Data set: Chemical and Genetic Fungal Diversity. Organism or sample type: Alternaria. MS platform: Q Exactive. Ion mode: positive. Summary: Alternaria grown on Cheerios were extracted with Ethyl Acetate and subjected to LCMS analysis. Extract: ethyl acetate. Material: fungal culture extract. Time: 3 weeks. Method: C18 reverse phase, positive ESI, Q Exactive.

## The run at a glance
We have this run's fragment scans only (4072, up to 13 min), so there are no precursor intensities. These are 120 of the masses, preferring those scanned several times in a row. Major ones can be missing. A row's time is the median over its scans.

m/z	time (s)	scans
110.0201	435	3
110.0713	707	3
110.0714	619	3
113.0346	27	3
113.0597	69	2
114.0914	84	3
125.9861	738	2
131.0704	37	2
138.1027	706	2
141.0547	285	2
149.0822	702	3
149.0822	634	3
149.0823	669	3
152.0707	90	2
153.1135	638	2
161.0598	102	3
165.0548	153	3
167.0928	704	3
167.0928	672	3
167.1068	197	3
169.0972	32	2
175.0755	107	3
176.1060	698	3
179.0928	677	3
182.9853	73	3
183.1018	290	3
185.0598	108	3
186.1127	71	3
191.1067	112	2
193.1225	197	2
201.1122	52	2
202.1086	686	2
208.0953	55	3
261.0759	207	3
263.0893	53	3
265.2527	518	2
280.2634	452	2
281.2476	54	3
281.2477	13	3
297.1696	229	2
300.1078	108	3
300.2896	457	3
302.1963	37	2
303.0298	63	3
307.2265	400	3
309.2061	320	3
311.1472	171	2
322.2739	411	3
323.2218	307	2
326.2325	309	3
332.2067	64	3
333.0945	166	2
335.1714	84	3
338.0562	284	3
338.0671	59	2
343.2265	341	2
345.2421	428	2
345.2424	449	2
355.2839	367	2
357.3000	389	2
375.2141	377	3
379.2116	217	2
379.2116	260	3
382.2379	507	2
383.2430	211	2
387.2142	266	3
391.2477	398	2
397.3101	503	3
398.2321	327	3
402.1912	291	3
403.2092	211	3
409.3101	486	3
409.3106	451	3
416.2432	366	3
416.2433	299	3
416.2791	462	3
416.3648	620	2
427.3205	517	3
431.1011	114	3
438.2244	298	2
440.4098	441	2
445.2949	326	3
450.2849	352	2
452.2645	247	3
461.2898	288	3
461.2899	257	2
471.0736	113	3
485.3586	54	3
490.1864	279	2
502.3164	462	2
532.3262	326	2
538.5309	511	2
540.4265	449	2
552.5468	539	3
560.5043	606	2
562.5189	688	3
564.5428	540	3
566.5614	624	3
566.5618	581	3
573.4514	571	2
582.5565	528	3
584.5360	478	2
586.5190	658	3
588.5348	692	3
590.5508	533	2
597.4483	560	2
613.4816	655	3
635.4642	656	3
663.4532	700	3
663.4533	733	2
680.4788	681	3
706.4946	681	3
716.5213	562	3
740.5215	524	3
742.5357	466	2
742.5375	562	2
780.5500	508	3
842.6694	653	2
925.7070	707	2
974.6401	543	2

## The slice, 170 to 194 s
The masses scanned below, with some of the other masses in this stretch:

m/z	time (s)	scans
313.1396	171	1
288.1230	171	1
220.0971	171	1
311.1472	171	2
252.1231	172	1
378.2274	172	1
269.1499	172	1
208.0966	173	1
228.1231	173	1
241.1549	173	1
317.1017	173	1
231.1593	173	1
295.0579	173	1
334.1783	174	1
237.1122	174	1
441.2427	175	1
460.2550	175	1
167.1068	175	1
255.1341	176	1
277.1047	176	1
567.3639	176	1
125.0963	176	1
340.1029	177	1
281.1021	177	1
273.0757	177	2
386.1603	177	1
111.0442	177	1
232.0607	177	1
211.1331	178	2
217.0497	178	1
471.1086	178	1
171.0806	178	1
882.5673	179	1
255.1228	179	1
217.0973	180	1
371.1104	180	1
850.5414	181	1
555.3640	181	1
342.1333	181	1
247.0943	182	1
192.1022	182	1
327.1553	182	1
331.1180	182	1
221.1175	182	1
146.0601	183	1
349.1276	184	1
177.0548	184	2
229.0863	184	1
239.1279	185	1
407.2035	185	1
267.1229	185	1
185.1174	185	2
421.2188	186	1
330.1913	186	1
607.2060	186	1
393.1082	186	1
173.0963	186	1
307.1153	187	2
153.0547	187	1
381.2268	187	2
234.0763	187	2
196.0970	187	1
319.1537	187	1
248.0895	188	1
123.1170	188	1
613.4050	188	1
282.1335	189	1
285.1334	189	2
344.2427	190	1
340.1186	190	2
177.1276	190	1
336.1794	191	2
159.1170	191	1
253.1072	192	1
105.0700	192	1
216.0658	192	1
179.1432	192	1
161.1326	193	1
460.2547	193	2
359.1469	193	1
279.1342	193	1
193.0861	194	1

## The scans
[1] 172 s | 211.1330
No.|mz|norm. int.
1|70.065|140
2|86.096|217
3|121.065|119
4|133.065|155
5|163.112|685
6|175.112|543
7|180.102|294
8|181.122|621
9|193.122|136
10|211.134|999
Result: Neutral losses: H2O to 193.122, CH2O to 181.122, 2 H2O to 175.112. Low-mass fragments fit 163.112 C11H15O+, 121.065 C8H9O+, 86.096 C5H12N+. Commonly read as 86.096 (leucine or isoleucine immonium), though other structures fit.

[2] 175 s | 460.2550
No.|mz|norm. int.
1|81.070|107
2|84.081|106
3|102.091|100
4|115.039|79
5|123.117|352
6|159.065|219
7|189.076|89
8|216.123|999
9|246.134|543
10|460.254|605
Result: Tentative composition C22H38NO9+.
Fragment ions: 81.070 C6H9+; 84.081 C5H10N+; 102.091 C5H12NO+; 115.039 C5H7O3+; 123.117 C9H15+; 159.065 C7H11O4+; 189.076 C8H13O5+; 216.123 C10H18NO4+; 246.134 C11H20NO5+; 460.254 precursor

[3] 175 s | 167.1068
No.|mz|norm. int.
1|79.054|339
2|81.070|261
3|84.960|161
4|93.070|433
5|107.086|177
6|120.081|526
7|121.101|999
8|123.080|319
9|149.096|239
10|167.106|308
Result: Neutral losses: H2O to 149.096, C2H4O2 to 107.086. Low-mass fragments fit 149.096 C10H13O+, 123.080 C8H11O+, 120.081 C8H10N+, 107.086 C8H11+, 93.070 C7H9+, 81.070 C6H9+, 79.054 C6H7+. Commonly read as 120.081 (phenylalanine immonium), though other structures fit.

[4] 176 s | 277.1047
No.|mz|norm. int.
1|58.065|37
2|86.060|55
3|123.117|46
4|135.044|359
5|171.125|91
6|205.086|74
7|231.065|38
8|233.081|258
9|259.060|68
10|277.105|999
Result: Tentative composition C13H18NaO5+. This ion alone may not settle the call.

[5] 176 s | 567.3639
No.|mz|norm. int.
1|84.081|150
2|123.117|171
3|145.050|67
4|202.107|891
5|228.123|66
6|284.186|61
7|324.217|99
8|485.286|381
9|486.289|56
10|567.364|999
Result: Likely formula C30H50N2O8 ([M+H]+, ion C30H51N2O8+).
Fragment ions: 84.081 C5H10N+; 123.117 C9H15+; 145.050 C6H9O4+; 202.107 C9H16NO4+; 228.123 C11H18NO4+; 284.186 C15H26NO4+; 324.217 C18H30NO4+; 485.286 C24H41N2O8+ (C6H10 lost); 567.364 precursor

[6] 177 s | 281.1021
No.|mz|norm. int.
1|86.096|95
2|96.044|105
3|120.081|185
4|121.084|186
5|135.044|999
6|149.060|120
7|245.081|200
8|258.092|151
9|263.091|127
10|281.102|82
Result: Neutral losses: H2O to 263.091, 2 H2O to 245.081, C5H8O4 to 149.060, C6H10O4 to 135.044. Ranked ion formulas (unconfirmed): C14H17O6+ 0.82. If right, neutral C14H16O6, [M+H]+. Under C14H17O6+: assigned ions: 263.091 C14H15O5+, 245.081 C14H13O4+, 149.060 C9H9O2+, 135.044 C8H7O2+.

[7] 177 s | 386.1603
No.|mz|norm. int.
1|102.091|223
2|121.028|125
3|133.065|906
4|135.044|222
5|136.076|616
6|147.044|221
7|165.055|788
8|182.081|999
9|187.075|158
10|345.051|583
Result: Tentative composition C21H24NO6+.
Fragment ions: 102.091 C5H12NO+; 121.028 C7H5O2+; 133.065 C9H9O+; 135.044 C8H7O2+; 136.076 C8H10NO+; 147.044 C9H7O2+; 165.055 C9H9O3+; 182.081 C9H12NO3+; 187.075 C12H11O2+ (C9H13NO4 lost)

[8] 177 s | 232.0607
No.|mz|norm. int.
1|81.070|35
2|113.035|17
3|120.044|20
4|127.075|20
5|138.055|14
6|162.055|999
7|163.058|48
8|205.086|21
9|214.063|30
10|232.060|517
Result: Tentative composition C12H10NO4+. This ion alone may not settle the call.
Fragment ions: 162.055 C9H8NO2+ (C3H2O2 lost); 232.060 precursor

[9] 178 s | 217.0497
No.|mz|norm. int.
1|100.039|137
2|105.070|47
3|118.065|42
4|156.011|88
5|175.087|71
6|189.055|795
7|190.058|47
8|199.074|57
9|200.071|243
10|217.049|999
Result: Tentative composition C12H9O4+.
Fragment ions: 189.055 C11H9O3+ (CO lost); 217.049 precursor

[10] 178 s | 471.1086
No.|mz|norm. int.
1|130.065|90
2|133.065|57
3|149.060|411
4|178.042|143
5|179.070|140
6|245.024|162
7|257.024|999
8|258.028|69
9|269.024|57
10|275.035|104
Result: Low-mass fragments fit 130.065 C9H8N+. Ranked ion formulas (unconfirmed): C21H25Cl2N2O6+ 0.25.

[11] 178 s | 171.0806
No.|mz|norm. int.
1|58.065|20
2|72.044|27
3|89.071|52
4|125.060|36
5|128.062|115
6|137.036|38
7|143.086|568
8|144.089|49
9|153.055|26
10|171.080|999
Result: Likely formula C12H10O ([M+H]+, ion C12H11O+).
Fragment ions: 128.062 C10H8+•; 143.086 C11H11+ (CO lost); 171.080 precursor

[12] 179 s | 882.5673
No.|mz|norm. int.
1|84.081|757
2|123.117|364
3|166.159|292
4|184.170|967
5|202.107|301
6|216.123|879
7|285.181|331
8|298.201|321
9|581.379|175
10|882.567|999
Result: Low-mass fragments fit 166.159 C11H20N+, 123.117 C9H15+, 84.081 C5H10N+. Commonly read as 84.081 (lysine or pipecolate immonium), though other structures fit.

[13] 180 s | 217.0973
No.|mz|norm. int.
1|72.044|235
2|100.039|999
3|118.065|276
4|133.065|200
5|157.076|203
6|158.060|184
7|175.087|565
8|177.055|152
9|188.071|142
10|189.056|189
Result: Tentatively N-Acetyl-beta-oxotryptamine, CC(=O)NCC(=O)c1c[nH]c2ccccc12 (C12H12N2O2, [M+H]+).
Possible structures for C12H12N2O2 [M+H]+ (probability): N-Acetyl-beta-oxotryptamine, CC(=O)NCC(=O)c1c[nH]c2ccccc12: 69%; N-[(1S)-1-(1H-indol-3-yl)-2-oxoethyl]acetamide, CC(=O)NC(C=O)c1c[nH]c2ccccc12: 4%; none of these: 27%
Fragment ions: 72.044 C3H6NO+ (C9H7NO lost); 100.039 C4H6NO2+ (C8H7N lost); 118.065 C8H8N+ (C4H5NO2 lost); 133.065 C9H9O+ (C3H4N2O lost); 157.076 C10H9N2+ (C2H4O2 lost); 158.060 C10H8NO+ (C2H5NO lost); 175.087 C10H11N2O+ (C2H2O lost); 188.071 C11H10NO2+ (CH3N lost)

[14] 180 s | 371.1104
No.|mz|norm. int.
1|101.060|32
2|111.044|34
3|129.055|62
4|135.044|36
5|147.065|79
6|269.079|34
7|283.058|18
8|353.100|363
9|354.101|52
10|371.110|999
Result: Likely formula C18H20O7 ([M+Na]+, ion C18H20NaO7+).
Fragment ions: 101.060 C5H9O2+; 111.044 C6H7O2+; 129.055 C6H9O3+; 135.044 C8H7O2+; 147.065 C6H11O4+; 269.079 C14H14NaO4+ (C4H6O3 lost); 283.058 C14H12NaO5+ (C4H8O2 lost); 353.100 C18H18NaO6+ (H2O lost); 371.110 precursor

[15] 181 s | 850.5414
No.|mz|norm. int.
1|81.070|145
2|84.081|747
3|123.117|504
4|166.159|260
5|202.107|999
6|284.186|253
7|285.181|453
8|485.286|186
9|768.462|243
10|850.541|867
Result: Low-mass fragments fit 166.159 C11H20N+, 123.117 C9H15+, 84.081 C5H10N+, 81.070 C6H9+. Commonly read as 84.081 (lysine or pipecolate immonium), though other structures fit.

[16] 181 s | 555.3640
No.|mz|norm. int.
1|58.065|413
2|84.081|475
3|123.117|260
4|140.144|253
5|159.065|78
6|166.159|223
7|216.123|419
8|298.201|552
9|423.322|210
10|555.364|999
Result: Likely formula C29H50N2O8 ([M+H]+, ion C29H51N2O8+).
Fragment ions: 58.065 C3H8N+; 84.081 C5H10N+; 123.117 C9H15+; 140.144 C9H18N+; 159.065 C7H11O4+; 166.159 C11H20N+; 216.123 C10H18NO4+; 298.201 C16H28NO4+; 423.322 C24H43N2O4+ (C5H8O4 lost); 555.364 precursor

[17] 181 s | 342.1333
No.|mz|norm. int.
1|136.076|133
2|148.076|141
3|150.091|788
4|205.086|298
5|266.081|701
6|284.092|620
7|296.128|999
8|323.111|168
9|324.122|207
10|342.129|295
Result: Likely formula C19H19NO5 ([M+H]+, ion C19H20NO5+).
Fragment ions: 136.076 C8H10NO+; 148.076 C9H10NO+ (C10H10O4 lost); 150.091 C9H12NO+ (C10H8O4 lost); 205.086 C12H13O3+ (C7H7NO2 lost); 266.081 C16H12NO3+ (C3H8O2 lost); 284.092 C16H14NO4+ (C3H6O lost); 296.128 C18H18NO3+ (CH2O2 lost)

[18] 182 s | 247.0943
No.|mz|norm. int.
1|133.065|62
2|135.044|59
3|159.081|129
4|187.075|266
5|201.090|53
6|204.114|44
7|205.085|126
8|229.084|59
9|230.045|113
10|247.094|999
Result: Neutral losses: H2O to 229.084, C2H2O to 205.085, CH2O2 to 201.090.

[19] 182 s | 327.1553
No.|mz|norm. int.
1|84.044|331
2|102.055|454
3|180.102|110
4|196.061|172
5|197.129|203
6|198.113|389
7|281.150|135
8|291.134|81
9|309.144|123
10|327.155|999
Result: Ion formula C15H23N2O6+; adduct and structure open.
Fragment ions: 84.044 C4H6NO+; 102.055 C4H8NO2+; 180.102 C10H14NO2+ (C5H9NO4 lost); 196.061 C9H10NO4+ (C6H13NO2 lost); 197.129 C10H17N2O2+ (C5H6O4 lost); 198.113 C10H16NO3+ (C5H7NO3 lost); 281.150 C14H21N2O4+ (CH2O2 lost); 291.134 C15H19N2O4+ (2 H2O lost); 309.144 C15H21N2O5+ (H2O lost); 327.155 precursor

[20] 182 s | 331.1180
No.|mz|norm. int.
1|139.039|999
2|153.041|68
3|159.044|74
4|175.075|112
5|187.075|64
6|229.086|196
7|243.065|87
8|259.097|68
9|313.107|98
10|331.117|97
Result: Ion formula C18H19O6+; adduct and structure open.
Fragment ions: 139.039 C7H7O3+ (C11H12O3 lost); 159.044 C10H7O2+ (C8H12O4 lost); 175.075 C11H11O2+ (C7H8O4 lost); 187.075 C12H11O2+ (C6H8O4 lost); 229.086 C14H13O3+ (C4H6O3 lost); 243.065 C14H11O4+ (C4H8O2 lost); 259.097 C15H15O4+ (C3H4O2 lost); 313.107 C18H17O5+ (H2O lost); 331.117 precursor

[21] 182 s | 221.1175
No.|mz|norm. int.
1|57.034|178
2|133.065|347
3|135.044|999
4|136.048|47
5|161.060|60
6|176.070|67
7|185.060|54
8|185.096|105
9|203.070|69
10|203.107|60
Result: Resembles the [M+H-H2O]+ spectrum of Knemolic acid B (O=C(O)c1c(O)cccc1CCCCCCc1ccc2c(c1)OCO2, m/z 325.1434); the precursor differs by -C7H4O. Ion formula C13H17O3+. The scaffold is a hypothesis.
Fragment ions: 57.034 C3H5O+ (C10H12O2 lost); 133.065 C9H9O+ (C4H8O2 lost); 135.044 C8H7O2+ (C5H10O lost); 161.060 C10H9O2+ (C3H8O lost); 185.096 C13H13O+ (2 H2O lost); 203.107 C13H15O2+ (H2O lost)

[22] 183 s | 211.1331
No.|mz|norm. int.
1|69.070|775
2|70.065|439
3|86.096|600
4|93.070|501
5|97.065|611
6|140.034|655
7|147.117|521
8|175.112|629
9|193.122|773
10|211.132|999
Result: Neutral losses: H2O to 193.122, 2 H2O to 175.112, CH2O2 + H2O to 147.117. Low-mass fragments fit 147.117 C11H15+, 97.065 C6H9O+, 93.070 C7H9+, 86.096 C5H12N+, 69.070 C5H9+. Commonly read as 86.096 (leucine or isoleucine immonium), though other structures fit.

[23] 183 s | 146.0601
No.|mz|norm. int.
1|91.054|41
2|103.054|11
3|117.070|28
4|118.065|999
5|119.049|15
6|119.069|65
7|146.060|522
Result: Ion formula C9H8NO+; adduct and structure open.
Fragment ions: 91.054 C7H7+ (C2HNO lost); 118.065 C8H8N+ (CO lost); 146.060 precursor

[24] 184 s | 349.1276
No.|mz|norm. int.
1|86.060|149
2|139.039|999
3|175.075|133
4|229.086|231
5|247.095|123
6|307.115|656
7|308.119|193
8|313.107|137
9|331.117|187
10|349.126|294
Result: Appears at about the same time as scan 14, and the two masses fit one molecule, C18H20O7, as [M+Na]+ there and [M+H]+ here. That would make the ion C18H21O7+.
Fragment ions: 139.039 C7H7O3+; 175.075 C11H11O2+ (C7H10O5 lost); 229.086 C14H13O3+ (C4H8O4 lost); 313.107 C18H17O5+ (2 H2O lost); 331.117 C18H19O6+ (H2O lost); 349.126 precursor

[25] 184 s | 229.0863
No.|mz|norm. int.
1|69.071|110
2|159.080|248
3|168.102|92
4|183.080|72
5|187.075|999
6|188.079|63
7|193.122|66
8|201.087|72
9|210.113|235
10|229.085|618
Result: Tentative composition C14H13O3+. This ion alone may not settle the call.
Fragment ions: 159.080 C11H11O+ (C3H2O2 lost); 183.080 C13H11O+ (CH2O2 lost); 187.075 C12H11O2+ (C2H2O lost); 229.085 precursor

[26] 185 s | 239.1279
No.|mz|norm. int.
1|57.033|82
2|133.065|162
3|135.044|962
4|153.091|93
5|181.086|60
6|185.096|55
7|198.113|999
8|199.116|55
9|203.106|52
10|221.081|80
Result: Likely formula C13H18O4 ([M+H]+, ion C13H19O4+).
Fragment ions: 57.033 C3H5O+ (C10H14O3 lost); 133.065 C9H9O+ (C4H10O3 lost); 135.044 C8H7O2+ (C5H12O2 lost); 153.091 C9H13O2+ (C4H6O2 lost); 181.086 C10H13O3+ (C3H6O lost); 185.096 C13H13O+ (3 H2O lost); 203.106 C13H15O2+ (2 H2O lost)

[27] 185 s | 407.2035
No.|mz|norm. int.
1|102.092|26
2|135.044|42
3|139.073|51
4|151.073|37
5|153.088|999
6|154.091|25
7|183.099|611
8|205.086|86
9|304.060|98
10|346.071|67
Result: Unknown.

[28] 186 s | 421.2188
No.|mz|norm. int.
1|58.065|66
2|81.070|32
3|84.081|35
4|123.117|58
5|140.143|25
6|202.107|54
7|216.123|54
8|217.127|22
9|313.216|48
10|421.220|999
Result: Low-mass fragments fit 140.143 C9H18N+, 123.117 C9H15+, 84.081 C5H10N+, 81.070 C6H9+, 58.065 C3H8N+. Commonly read as 84.081 (lysine or pipecolate immonium), though other structures fit.

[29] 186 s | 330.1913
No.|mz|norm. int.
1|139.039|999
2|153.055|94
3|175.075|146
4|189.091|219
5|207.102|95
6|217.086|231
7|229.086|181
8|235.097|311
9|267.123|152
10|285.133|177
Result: Likely formula C16H24O6 ([M+NH4]+, ion C16H28NO6+).
Fragment ions: 139.039 C7H7O3+ (C9H21NO3 lost); 153.055 C8H9O3+ (C8H19NO3 lost); 175.075 C11H11O2+; 217.086 C13H13O3+; 235.097 C13H15O4+; 267.123 C14H19O5+; 285.133 C14H21O6+ (C2H7N lost)

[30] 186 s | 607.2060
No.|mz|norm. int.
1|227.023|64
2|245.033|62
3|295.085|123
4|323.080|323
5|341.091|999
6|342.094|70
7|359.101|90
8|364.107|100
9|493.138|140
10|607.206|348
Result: Formula C28H27FN8O7 ([M+H]+), rings plus double bonds: 19. No structure assigned.
Fragment ions: 295.085 C13H8FN8+; 607.206 precursor

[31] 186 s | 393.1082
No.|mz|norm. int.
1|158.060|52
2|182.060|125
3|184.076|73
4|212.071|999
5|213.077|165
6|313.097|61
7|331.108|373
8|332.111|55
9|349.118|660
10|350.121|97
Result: Tentative composition C21H17N2O6+.
Fragment ions: 158.060 C10H8NO+; 182.060 C12H8NO+; 184.076 C12H10NO+; 212.071 C13H10NO2+ (C8H7NO4 lost); 313.097 C20H13N2O2+ (CH4O4 lost); 331.108 C20H15N2O3+ (CH2O3 lost); 349.118 C20H17N2O4+ (CO2 lost)

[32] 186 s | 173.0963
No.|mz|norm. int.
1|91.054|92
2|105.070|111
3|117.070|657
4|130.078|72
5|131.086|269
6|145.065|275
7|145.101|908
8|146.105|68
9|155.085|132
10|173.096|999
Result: Ion formula C12H13O+; adduct and structure open.
Fragment ions: 91.054 C7H7+ (C5H6O lost); 105.070 C8H9+ (C4H4O lost); 117.070 C9H9+ (C3H4O lost); 131.086 C10H11+ (C2H2O lost); 145.065 C10H9O+ (C2H4 lost); 145.101 C11H13+ (CO lost); 155.085 C12H11+ (H2O lost); 173.096 precursor

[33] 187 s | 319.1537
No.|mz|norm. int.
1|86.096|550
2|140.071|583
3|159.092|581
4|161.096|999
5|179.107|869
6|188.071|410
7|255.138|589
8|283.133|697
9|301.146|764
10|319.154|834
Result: Neutral losses: 2 H2O to 283.133, CH2O2 + H2O to 255.138. Low-mass fragments fit 159.092 C10H11N2+, 140.071 C7H10NO2+, 86.096 C5H12N+. Commonly read as 159.092 (tryptophan immonium), 86.096 (leucine or isoleucine immonium), though other structures fit.

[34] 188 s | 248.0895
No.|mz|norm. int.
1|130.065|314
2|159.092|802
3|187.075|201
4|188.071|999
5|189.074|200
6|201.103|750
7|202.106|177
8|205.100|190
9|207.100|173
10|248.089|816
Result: Tentative composition C11H15NNaO4+. A better scan would help confirm this.

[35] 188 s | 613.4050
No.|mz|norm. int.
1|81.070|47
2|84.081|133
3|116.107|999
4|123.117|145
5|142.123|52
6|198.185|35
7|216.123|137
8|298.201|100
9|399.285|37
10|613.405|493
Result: Likely formula C32H56N2O9 ([M+H]+, ion C32H57N2O9+).
Fragment ions: 81.070 C6H9+; 84.081 C5H10N+; 116.107 C6H14NO+; 123.117 C9H15+; 142.123 C8H16NO+; 216.123 C10H18NO4+; 298.201 C16H28NO4+; 613.405 precursor

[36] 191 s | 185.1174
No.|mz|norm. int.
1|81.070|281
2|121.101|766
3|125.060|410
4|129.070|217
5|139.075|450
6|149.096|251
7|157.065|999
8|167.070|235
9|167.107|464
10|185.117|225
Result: Likely formula C10H16O3 ([M+H]+, ion C10H17O3+).
Fragment ions: 81.070 C6H9+ (C4H8O3 lost); 125.060 C7H9O2+ (C3H8O lost); 139.075 C8H11O2+ (C2H6O lost); 149.096 C10H13O+ (2 H2O lost); 167.107 C10H15O2+ (H2O lost); 185.117 precursor

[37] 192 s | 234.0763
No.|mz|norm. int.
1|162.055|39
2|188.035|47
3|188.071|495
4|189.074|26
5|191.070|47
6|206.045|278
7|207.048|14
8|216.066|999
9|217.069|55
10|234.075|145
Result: Likely formula C12H11NO4 ([M+H]+, ion C12H12NO4+).
Fragment ions: 188.035 C10H6NO3+ (C2H6O lost); 188.071 C11H10NO2+ (CH2O2 lost); 191.070 C11H11O3+ (HNCO lost); 206.045 C10H8NO4+ (C2H4 lost); 216.066 C12H10NO3+ (H2O lost); 234.075 precursor

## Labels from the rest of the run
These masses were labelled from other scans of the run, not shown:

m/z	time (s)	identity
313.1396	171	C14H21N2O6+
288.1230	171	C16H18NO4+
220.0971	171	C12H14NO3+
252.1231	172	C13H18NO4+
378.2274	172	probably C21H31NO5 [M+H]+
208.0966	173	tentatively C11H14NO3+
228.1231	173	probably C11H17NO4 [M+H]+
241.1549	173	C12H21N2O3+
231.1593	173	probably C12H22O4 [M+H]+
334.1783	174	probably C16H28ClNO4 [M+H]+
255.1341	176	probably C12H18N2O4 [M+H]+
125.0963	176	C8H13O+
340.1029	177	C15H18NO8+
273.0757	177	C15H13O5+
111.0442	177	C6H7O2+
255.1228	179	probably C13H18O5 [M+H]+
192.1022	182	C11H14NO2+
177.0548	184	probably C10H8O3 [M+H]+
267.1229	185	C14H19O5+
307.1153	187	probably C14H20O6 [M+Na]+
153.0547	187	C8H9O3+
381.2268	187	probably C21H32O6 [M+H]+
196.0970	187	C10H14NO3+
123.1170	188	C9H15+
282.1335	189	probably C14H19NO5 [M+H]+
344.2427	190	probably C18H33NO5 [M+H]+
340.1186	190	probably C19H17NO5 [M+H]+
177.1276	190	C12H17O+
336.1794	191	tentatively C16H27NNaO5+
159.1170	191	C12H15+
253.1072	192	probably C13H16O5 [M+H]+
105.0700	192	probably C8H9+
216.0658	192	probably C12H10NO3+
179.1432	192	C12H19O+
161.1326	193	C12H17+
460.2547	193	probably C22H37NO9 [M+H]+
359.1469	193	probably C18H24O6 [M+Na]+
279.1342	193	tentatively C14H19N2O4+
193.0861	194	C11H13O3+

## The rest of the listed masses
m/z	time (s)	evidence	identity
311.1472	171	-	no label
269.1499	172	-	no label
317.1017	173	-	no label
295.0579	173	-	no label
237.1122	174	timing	probably [M+H-H2O]+ of the molecule that gives 255.1228 (C13H18O5)
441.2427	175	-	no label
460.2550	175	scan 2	tentatively C22H38NO9+
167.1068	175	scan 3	no label
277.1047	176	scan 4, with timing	probably [M+Na]+ of the molecule that gives 255.1228 (C13H18O5)
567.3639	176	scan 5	probably C30H50N2O8 [M+H]+
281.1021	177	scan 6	no label
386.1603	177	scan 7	tentatively C21H24NO6+
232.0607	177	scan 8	tentatively C12H10NO4+
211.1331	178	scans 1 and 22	no label
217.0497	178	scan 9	tentatively C12H9O4+
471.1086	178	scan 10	no label
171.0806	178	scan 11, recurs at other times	probably C12H10O [M+H]+ (perhaps background, or a peak's tail)
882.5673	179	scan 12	no label
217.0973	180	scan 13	tentatively N-Acetyl-beta-oxotryptamine, C12H12N2O2 [M+H]+
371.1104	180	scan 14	probably C18H20O7 [M+Na]+
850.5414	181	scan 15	no label
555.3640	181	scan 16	probably C29H50N2O8 [M+H]+
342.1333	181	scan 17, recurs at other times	probably C19H19NO5 [M+H]+ (perhaps background, or a peak's tail)
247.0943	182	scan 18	no label
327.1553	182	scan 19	C15H23N2O6+
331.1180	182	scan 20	C18H19O6+
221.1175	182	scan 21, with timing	probably [M+H-H2O]+ of the molecule that gives 239.1279 (C13H18O4)
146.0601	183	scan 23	C9H8NO+
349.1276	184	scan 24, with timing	probably [M+H]+ of the molecule that gives 371.1104 (C18H20O7)
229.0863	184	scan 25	tentatively C14H13O3+
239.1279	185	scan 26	probably C13H18O4 [M+H]+
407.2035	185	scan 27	no label
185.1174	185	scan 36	probably C10H16O3 [M+H]+
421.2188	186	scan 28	no label
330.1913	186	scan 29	probably C16H24O6 [M+NH4]+
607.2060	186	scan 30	probably C28H27FN8O7 [M+H]+
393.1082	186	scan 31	tentatively C21H17N2O6+
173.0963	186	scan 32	C12H13O+
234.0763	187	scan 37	probably C12H11NO4 [M+H]+
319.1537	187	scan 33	no label
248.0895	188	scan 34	tentatively C11H15NNaO4+
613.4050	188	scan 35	probably C32H56N2O9 [M+H]+
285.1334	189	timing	probably [M+H]+ of the molecule that gives 307.1153 (C14H20O6)

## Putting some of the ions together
- At 179 s, 3 masses probably come from one molecule, C13H18O5: 255.1228 [M+H]+, 277.1047 [M+Na]+ and 237.1122 [M+H-H2O]+.
- At 180 s, 2 masses probably come from one molecule, C18H20O7: 371.1104 [M+Na]+ and 349.1276 [M+H]+.
- At 185 s, 2 masses probably come from one molecule, C13H18O4: 239.1279 [M+H]+ and 221.1175 [M+H-H2O]+.
- At 187 s, 2 masses probably come from one molecule, C14H20O6: 307.1153 [M+Na]+ and 285.1334 [M+H]+.